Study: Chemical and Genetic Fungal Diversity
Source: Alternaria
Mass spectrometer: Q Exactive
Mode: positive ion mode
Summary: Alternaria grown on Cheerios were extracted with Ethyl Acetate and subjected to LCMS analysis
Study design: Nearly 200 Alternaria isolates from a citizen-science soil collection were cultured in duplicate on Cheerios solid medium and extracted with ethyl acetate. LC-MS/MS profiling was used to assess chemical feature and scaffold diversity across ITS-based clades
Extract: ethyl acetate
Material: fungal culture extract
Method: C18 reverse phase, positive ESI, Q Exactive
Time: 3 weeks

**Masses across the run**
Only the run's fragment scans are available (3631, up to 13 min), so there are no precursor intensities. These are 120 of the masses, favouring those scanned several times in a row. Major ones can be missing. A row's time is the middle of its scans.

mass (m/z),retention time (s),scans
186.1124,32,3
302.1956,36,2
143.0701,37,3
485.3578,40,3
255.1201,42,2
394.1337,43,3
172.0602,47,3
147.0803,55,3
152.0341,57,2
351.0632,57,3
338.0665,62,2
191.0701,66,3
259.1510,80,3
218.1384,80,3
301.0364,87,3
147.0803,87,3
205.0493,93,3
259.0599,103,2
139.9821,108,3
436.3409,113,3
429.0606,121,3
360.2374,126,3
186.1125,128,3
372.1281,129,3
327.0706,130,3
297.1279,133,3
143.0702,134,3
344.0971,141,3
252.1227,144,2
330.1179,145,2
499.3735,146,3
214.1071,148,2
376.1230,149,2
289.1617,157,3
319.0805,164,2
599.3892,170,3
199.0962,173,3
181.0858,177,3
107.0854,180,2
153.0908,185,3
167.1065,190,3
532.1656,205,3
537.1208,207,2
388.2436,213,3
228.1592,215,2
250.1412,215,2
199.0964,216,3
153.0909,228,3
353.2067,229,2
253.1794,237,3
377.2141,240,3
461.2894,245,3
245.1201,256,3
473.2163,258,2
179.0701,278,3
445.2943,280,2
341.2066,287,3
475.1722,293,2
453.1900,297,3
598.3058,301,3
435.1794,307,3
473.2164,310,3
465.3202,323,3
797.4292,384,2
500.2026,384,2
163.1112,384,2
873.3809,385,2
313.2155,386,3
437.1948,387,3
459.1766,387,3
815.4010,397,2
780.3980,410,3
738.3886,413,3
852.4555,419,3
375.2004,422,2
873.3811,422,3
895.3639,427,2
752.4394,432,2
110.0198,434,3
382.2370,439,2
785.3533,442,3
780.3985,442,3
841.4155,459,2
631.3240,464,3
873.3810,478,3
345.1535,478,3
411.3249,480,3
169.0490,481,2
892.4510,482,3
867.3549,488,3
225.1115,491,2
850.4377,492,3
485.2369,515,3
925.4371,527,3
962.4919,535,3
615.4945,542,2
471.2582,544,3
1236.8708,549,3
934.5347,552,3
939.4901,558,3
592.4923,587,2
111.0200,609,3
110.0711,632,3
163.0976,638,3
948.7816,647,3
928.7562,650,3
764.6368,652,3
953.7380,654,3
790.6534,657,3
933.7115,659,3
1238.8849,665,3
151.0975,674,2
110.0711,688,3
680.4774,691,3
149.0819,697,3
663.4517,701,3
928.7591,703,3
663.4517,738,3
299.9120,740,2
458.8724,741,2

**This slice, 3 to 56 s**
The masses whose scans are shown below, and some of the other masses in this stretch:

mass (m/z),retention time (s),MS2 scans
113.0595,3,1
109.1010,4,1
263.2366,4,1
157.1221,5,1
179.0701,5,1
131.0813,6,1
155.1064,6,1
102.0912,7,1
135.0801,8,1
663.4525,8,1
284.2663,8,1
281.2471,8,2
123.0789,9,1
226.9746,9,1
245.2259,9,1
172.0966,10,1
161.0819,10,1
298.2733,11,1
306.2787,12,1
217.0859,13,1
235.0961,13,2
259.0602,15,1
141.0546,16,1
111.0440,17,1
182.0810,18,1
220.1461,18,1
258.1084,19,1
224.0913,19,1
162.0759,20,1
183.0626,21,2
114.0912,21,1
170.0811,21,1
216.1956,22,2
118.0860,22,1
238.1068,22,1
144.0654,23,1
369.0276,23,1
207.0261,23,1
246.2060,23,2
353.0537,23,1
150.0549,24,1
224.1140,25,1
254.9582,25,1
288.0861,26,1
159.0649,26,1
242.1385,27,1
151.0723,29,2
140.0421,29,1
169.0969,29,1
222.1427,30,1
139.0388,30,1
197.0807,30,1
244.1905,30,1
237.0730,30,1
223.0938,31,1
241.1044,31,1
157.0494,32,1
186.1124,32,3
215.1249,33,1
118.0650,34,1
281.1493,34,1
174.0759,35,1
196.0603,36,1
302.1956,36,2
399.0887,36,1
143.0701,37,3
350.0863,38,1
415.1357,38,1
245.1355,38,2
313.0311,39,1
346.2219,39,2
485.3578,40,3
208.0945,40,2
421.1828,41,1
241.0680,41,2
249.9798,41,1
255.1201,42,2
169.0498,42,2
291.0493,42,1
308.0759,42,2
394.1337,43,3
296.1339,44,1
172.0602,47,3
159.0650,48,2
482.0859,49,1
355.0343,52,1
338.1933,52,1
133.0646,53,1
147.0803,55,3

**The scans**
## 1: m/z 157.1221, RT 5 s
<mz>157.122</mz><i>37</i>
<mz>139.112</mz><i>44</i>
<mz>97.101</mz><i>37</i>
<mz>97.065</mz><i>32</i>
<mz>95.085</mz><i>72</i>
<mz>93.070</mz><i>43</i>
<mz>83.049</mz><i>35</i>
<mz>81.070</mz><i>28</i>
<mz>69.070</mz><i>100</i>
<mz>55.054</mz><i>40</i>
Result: Likely formula C9H16O2 ([M+H]+, ion C9H17O2+). (p = 0.95). Likely class: Lactones.
Possible structures for C9H16O2 [M+H]+ (probability): 0.05 Hept-trans-2-en-1-yl acetate, CCCCC=CCOC(C)=O; 0.05 hex-2-en-1-yl propanoate, CCCC=CCOC(=O)CC; 0.04 Delta-nonalactone, CCCCC1CCCC(=O)O1; 0.03 Allyl hexanoate, C=CCOC(=O)CCCCC; 0.83 none of these

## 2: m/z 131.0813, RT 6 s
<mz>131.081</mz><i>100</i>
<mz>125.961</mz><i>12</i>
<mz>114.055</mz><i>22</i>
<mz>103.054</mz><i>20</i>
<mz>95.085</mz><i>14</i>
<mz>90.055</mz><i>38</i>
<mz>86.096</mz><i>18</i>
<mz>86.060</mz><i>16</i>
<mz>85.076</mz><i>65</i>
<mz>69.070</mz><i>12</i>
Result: Composition C5H11N2O2+; not identified further. (p = 1.00)

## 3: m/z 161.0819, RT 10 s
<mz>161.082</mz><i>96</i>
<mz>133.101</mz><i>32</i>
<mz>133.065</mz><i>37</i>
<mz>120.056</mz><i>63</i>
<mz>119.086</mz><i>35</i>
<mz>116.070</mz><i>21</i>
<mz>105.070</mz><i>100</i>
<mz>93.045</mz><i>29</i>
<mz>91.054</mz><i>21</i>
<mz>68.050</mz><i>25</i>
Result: Tentative composition C8H9N4+.

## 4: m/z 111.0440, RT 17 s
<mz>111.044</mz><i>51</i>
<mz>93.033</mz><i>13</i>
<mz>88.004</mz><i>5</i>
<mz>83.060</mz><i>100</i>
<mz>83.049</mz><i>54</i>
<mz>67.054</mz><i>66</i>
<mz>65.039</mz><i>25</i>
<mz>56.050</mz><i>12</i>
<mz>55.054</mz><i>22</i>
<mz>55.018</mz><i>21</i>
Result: Composition C6H7O2+; not identified further. (p = 0.98)

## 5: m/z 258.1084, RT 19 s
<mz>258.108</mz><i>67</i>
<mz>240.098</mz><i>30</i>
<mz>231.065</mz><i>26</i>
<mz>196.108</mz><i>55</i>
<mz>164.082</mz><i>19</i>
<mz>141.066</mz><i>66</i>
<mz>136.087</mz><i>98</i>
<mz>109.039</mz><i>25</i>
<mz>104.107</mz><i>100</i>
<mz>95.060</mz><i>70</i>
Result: Likely formula C10H15N3O5 ([M+H]+, ion C10H16N3O5+). (p = 0.90)

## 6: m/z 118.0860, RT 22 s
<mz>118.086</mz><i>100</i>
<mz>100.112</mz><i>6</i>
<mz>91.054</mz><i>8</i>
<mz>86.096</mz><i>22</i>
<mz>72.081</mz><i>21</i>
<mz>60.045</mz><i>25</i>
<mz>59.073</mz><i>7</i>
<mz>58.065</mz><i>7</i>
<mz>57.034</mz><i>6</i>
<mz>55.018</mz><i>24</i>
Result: Composition C5H12NO2+; not identified further. (p = 1.00)

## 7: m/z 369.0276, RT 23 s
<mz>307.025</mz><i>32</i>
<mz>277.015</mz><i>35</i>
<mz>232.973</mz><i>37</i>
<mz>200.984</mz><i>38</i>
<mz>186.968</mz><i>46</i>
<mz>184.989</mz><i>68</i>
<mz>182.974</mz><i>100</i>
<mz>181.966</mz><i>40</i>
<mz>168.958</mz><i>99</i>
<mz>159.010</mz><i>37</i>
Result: Likely iron adduct ion: FeC15H16NO5Na+. (p = 0.88)

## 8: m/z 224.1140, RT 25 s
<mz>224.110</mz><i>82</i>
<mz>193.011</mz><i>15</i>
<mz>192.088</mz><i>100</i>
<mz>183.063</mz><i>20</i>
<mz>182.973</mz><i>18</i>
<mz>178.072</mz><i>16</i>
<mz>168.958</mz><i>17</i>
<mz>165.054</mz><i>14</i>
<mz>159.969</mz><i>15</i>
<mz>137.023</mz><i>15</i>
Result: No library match. No confident formula. Losses from the precursor: CH4O to 192.088, C2H6O to 178.072.

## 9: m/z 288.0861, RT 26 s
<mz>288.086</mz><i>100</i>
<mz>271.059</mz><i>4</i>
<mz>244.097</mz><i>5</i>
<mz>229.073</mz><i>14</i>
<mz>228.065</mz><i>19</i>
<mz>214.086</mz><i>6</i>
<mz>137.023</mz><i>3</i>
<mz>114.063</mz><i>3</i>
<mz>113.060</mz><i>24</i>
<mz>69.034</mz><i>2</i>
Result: Composition C15H14NO5+; not identified further. (p = 0.99)

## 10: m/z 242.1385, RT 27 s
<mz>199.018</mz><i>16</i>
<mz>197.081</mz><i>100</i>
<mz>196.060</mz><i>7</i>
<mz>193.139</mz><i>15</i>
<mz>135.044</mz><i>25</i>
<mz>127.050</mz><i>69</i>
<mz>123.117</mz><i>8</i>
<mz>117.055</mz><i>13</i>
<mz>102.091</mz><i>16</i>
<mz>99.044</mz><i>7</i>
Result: Likely formula C12H16O4 ([M+NH4]+, ion C12H20NO4+). (p = 0.96)

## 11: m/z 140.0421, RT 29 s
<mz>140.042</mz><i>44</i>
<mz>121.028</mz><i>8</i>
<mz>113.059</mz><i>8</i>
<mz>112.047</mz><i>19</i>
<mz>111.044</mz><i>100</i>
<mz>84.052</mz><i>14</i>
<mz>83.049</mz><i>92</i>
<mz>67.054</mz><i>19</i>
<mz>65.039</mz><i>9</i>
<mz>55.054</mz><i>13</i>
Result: Composition C7H7O3+; not identified further. What was isolated is the M+1 isotope of that ion. (p = 0.98)

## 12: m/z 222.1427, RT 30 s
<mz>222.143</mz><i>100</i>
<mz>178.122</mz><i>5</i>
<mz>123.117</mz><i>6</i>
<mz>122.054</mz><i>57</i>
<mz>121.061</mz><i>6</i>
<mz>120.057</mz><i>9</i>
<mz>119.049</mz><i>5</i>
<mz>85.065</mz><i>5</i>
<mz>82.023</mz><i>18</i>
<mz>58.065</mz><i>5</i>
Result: Tentative composition C11H23ClNO+. What was isolated is the M+2 isotope of that ion.

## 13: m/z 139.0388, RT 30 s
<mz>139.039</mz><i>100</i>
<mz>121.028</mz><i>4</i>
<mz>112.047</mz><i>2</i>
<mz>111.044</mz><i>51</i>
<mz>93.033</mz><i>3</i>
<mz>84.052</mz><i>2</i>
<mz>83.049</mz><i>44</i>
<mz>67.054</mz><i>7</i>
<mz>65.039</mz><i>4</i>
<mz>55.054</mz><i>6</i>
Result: Composition C7H7O3+; not identified further. (p = 1.00)

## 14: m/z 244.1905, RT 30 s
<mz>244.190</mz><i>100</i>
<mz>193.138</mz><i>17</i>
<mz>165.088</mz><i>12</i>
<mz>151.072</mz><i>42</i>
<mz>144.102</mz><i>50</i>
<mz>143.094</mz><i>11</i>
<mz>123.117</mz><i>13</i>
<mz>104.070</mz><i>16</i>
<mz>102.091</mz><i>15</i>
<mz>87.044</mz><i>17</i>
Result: Likely formula C13H25NO3 ([M+H]+, ion C13H26NO3+). (p = 0.84).
Possible structures for C13H25NO3 [M+H]+ (probability): 0.09 CC(=O)OCCN1C(C)(C)CC(O)CC1(C)C (in silico); 0.03 CC1(C)CC(O)CC(C)(C)N1CCCC(=O)O; 0.88 none of these

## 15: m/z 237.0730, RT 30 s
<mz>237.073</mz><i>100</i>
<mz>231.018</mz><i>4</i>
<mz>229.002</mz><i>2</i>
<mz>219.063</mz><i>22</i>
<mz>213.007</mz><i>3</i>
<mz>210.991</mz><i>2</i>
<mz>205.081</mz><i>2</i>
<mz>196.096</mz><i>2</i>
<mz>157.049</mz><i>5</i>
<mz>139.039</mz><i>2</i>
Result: Tentative composition C10H14NaO5+. (p = 0.82)

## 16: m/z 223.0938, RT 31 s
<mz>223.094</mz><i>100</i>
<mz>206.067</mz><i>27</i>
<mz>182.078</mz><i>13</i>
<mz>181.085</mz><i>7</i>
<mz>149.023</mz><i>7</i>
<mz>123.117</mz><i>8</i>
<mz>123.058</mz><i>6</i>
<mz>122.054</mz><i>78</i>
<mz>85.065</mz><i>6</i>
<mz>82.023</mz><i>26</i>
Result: Tentative composition C10H16NaO4+.

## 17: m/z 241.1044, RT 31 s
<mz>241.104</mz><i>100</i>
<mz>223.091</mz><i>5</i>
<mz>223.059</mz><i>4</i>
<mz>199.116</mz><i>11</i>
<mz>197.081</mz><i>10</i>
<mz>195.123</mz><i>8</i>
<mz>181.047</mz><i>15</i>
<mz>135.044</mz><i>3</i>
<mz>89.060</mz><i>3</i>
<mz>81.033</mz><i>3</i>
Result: Composition C10H18NaO5+; not identified further. This ion alone may not settle the call.

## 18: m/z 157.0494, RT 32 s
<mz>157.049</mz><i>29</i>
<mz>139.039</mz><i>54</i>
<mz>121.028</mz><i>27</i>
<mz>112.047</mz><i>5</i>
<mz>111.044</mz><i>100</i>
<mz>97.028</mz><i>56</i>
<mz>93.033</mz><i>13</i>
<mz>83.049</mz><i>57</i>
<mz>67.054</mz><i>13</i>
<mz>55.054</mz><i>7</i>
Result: Composition C7H9O4+; not identified further. (p = 1.00)

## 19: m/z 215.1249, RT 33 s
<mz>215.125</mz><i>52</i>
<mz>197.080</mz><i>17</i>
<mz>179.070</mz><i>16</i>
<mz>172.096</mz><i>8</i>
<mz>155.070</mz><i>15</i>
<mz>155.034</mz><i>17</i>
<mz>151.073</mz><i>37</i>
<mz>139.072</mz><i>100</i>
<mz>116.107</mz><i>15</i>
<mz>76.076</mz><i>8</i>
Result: [M+H]+ of C7H14N6O2; best candidate, uncertain: 2-N,4-N-bis(methoxymethyl)-1,3,5-triazine-2,4,6-triamine, COCNc1nc(N)nc(NCOC)n1. (p = 0.61). Likely class: Triazines. A better scan would help confirm this.
Possible structures for C7H14N6O2 [M+H]+ (probability): 0.61 2-N,4-N-bis(methoxymethyl)-1,3,5-triazine-2,4,6-triamine, COCNc1nc(N)nc(NCOC)n1; 0.09 2-N,2-N-bis(methoxymethyl)-1,3,5-triazine-2,4,6-triamine, COCN(COC)c1nc(N)nc(N)n1; 0.30 none of these

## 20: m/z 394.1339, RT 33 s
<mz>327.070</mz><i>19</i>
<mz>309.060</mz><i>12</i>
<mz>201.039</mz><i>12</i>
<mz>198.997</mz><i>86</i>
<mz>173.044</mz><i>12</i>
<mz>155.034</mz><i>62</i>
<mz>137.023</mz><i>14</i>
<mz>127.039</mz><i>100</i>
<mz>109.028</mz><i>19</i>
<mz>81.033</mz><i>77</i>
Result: Likely formula C15H20O11 ([M+NH4]+, ion C15H24NO11+). (p = 0.96)

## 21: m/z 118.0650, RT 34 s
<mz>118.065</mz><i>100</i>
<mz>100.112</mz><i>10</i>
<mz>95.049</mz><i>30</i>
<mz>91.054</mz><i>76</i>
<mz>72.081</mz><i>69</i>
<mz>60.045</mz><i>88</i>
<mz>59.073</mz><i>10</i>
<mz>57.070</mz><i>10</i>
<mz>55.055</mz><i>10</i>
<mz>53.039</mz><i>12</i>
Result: Tentative composition C8H8N+.

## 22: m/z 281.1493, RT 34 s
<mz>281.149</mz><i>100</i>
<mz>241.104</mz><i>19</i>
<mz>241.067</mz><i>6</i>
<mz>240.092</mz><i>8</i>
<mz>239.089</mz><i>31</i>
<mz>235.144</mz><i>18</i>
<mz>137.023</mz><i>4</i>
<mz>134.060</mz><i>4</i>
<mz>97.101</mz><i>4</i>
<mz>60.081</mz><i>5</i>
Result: Tentative composition C14H21N2O4+. A better scan would help confirm this.

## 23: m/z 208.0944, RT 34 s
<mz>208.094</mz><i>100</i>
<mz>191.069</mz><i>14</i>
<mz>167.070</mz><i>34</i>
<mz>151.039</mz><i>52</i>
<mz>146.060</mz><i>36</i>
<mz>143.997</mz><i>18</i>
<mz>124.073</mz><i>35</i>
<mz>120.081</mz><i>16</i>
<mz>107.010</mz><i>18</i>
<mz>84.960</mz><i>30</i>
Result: Tentative composition C9H15NNaO3+. This ion alone may not settle the call.

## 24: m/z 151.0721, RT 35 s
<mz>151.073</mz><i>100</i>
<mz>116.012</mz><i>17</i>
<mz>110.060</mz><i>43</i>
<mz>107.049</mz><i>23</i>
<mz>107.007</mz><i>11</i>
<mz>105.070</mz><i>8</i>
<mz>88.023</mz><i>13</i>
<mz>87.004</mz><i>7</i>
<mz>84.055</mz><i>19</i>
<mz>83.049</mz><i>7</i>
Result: Tentative composition C7H12NaO2+. This ion alone may not settle the call.

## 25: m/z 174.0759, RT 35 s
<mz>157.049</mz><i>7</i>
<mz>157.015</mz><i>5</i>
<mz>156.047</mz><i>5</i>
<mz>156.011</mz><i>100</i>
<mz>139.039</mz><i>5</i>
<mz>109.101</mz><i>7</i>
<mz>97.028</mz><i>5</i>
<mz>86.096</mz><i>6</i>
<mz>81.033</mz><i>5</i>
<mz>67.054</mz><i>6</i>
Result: Tentative composition C7H12NO4+. Some main peaks are unassigned, so the spectrum may be mixed.

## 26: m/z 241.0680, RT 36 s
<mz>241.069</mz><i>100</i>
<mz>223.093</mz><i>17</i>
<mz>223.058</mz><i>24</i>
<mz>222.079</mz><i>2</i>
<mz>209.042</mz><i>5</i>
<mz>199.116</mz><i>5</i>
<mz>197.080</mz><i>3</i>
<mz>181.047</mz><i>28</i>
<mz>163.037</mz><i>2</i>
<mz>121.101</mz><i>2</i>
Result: Likely formula C9H14O6 ([M+Na]+, ion C9H14NaO6+). (p = 0.93)

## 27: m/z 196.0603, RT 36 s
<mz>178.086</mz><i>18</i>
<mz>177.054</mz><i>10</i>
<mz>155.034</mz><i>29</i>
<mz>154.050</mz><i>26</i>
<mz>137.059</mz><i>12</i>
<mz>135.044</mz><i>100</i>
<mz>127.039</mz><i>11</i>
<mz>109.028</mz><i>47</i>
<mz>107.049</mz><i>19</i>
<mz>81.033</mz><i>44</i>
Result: Likely formula C9H9NO4 ([M+H]+, ion C9H10NO4+). (p = 0.78)

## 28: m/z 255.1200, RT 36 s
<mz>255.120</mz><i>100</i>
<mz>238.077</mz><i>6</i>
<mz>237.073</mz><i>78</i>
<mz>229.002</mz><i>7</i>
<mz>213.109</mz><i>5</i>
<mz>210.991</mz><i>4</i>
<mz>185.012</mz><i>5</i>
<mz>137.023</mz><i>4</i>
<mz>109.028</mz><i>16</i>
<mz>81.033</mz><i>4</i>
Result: Composition C11H20NaO5+; not identified further. This ion alone may not settle the call.

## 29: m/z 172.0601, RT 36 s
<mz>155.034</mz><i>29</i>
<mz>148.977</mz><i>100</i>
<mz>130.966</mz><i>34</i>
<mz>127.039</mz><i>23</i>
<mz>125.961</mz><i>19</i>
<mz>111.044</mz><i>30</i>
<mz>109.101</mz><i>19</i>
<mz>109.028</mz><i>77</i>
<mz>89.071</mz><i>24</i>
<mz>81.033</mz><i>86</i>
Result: Likely formula C7H6O4 ([M+NH4]+, ion C7H10NO4+). (p = 0.77)

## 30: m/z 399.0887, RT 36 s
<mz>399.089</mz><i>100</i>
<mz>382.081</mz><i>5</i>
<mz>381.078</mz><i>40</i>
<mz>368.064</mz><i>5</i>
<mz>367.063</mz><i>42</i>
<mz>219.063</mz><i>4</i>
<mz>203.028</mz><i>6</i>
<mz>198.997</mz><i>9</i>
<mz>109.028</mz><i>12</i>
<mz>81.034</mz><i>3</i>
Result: Likely formula C15H20O11 ([M+Na]+, ion C15H20NaO11+). This ion alone may not settle the call. (p = 0.89)

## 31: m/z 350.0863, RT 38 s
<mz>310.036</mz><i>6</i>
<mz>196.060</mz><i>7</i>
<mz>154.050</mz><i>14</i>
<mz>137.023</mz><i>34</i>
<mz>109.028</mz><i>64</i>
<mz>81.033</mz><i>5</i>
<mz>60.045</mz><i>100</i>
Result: Tentative composition C16H16NO8+. (p = 0.51)

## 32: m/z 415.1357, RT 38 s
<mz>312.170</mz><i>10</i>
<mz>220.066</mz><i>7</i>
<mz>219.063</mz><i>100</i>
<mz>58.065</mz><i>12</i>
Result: Composition C20H24NaO8+; not identified further. (p = 0.93)

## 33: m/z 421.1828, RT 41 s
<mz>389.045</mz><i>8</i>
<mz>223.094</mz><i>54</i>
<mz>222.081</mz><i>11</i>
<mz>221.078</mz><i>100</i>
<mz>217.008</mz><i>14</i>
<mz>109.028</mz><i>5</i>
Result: Likely formula C20H30O8 ([M+Na]+, ion C20H30NaO8+). (p = 0.94). Likely class: Macrolides and analogues.
Possible structures for C20H30O8 [M+Na]+ (probability): 0.17 CC(O)CC1CCC(=O)C=CC(=O)OC(CC(C)O)CCC(O)C=CC(=O)O1 (in silico); 0.83 none of these

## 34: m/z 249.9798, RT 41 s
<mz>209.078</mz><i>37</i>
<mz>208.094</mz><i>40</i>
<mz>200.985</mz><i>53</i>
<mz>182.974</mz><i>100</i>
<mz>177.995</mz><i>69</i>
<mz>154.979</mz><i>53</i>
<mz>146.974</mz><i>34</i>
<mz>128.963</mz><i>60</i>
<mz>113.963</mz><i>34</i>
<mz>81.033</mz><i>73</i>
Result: Likely iron adduct ion: FeC9H8NO4+. (p = 0.68)

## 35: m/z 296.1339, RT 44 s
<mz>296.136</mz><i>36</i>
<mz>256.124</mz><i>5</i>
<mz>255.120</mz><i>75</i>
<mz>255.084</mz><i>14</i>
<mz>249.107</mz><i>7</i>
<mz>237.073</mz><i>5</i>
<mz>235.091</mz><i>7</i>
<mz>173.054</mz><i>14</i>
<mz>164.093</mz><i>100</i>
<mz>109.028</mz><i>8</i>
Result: Likely formula C12H17N5O4 ([M+H]+, ion C12H18N5O4+). A better scan would help confirm this. (p = 0.77).
Possible structures for C12H17N5O4 [M+H]+ (probability): 0.28 N6,N6-Dimethyladenosine, CN(C)c1ncnc2c1ncn2C1OC(CO)C(O)C1O; 0.72 none of these

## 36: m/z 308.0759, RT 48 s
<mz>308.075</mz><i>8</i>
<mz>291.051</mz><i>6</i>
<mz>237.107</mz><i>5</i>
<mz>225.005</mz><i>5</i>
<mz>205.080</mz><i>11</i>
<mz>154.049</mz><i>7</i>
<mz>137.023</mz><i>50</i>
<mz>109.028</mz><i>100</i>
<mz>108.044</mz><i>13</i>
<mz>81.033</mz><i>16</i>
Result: Composition C14H14NO7+; not identified further. (p = 0.99)

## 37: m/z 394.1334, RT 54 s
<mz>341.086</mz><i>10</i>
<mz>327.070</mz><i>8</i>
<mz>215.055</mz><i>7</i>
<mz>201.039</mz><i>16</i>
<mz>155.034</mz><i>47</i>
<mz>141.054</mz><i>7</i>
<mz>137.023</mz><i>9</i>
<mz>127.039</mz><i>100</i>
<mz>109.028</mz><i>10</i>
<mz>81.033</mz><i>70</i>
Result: Composition C15H24NO11+; not identified further. (p = 1.00)

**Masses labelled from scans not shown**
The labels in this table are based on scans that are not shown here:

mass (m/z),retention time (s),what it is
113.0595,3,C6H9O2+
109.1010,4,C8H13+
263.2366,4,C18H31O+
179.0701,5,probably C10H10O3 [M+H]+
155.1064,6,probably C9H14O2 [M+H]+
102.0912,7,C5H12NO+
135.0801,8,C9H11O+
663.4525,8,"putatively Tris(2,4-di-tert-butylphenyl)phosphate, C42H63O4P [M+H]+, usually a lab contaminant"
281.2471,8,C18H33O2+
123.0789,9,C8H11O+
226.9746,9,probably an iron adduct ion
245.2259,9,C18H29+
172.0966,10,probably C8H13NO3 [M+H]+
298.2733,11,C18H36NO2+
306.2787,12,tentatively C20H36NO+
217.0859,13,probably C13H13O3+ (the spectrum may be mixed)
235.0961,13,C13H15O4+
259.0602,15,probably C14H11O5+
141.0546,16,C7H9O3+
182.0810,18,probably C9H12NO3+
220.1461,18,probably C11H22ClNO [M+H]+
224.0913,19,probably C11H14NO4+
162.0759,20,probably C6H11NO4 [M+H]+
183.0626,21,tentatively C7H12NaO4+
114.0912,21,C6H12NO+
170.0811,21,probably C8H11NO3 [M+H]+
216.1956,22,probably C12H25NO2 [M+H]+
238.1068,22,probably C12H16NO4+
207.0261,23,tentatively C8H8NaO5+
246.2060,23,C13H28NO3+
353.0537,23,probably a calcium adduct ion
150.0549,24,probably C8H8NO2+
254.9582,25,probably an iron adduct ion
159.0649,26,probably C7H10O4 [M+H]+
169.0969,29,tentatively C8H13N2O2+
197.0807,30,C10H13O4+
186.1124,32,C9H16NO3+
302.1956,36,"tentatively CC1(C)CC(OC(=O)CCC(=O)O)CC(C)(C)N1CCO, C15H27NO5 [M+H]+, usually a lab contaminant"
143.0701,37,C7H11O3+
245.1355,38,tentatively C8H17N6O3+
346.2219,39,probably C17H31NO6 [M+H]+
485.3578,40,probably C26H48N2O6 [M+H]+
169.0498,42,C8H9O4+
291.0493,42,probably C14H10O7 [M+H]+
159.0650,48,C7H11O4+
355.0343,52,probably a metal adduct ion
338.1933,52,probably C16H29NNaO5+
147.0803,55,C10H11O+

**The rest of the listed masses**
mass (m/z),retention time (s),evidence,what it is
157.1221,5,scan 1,probably C9H16O2 [M+H]+
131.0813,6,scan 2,C5H11N2O2+
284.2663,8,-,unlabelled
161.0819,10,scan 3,tentatively C8H9N4+
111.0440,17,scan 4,C6H7O2+
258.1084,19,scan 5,probably C10H15N3O5 [M+H]+
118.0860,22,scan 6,C5H12NO2+
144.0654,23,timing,probably [M+H-H2O]+ of the molecule that gives 162.0759 (C6H11NO4)
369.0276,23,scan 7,probably an iron adduct ion
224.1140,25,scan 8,unlabelled
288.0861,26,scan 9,C15H14NO5+
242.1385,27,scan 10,probably C12H16O4 [M+NH4]+
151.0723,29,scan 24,tentatively C7H12NaO2+
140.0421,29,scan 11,perhaps an isotope peak of C7H7O3+
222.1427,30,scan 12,perhaps an isotope peak of C11H23ClNO+
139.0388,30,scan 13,C7H7O3+
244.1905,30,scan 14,probably C13H25NO3 [M+H]+
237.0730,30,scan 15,tentatively C10H14NaO5+
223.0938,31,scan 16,tentatively C10H16NaO4+
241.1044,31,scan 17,probably C10H18NaO5+
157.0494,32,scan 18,C7H9O4+
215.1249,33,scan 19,"tentatively 2-N,4-N-bis(methoxymethyl)-1,3,5-triazine-2,4,6-triamine, C7H14N6O2 [M+H]+, usually a lab contaminant"
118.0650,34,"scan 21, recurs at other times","tentatively C8H8N+ (perhaps background, or a peak's tail)"
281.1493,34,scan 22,tentatively C14H21N2O4+
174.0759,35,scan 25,tentatively C7H12NO4+ (the spectrum may be mixed)
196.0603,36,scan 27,probably C9H9NO4 [M+H]+
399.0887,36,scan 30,probably C15H20O11 [M+Na]+
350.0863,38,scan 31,tentatively C16H16NO8+
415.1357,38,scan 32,C20H24NaO8+
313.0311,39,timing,probably [M+Na]+ of the molecule that gives 291.0493 (C14H10O7)
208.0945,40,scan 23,tentatively C9H15NNaO3+
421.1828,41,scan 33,probably C20H30O8 [M+Na]+
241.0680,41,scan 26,probably C9H14O6 [M+Na]+
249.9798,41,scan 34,probably an iron adduct ion
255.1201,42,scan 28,probably C11H20NaO5+
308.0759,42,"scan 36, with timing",probably [M+NH4]+ of the molecule that gives 291.0493 (C14H10O7)
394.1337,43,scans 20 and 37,probably C15H20O11 [M+NH4]+
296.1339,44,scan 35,probably C12H17N5O4 [M+H]+
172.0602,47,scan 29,probably C7H6O4 [M+NH4]+
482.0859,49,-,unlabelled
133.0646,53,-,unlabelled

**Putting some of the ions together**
- At 20 s, 2 masses probably come from one molecule, C6H11NO4: 162.0759 [M+H]+ and 144.0654 [M+H-H2O]+.
- At 42 s, 3 masses probably come from one molecule, C14H10O7: 291.0493 [M+H]+, 313.0311 [M+Na]+ and 308.0759 [M+NH4]+.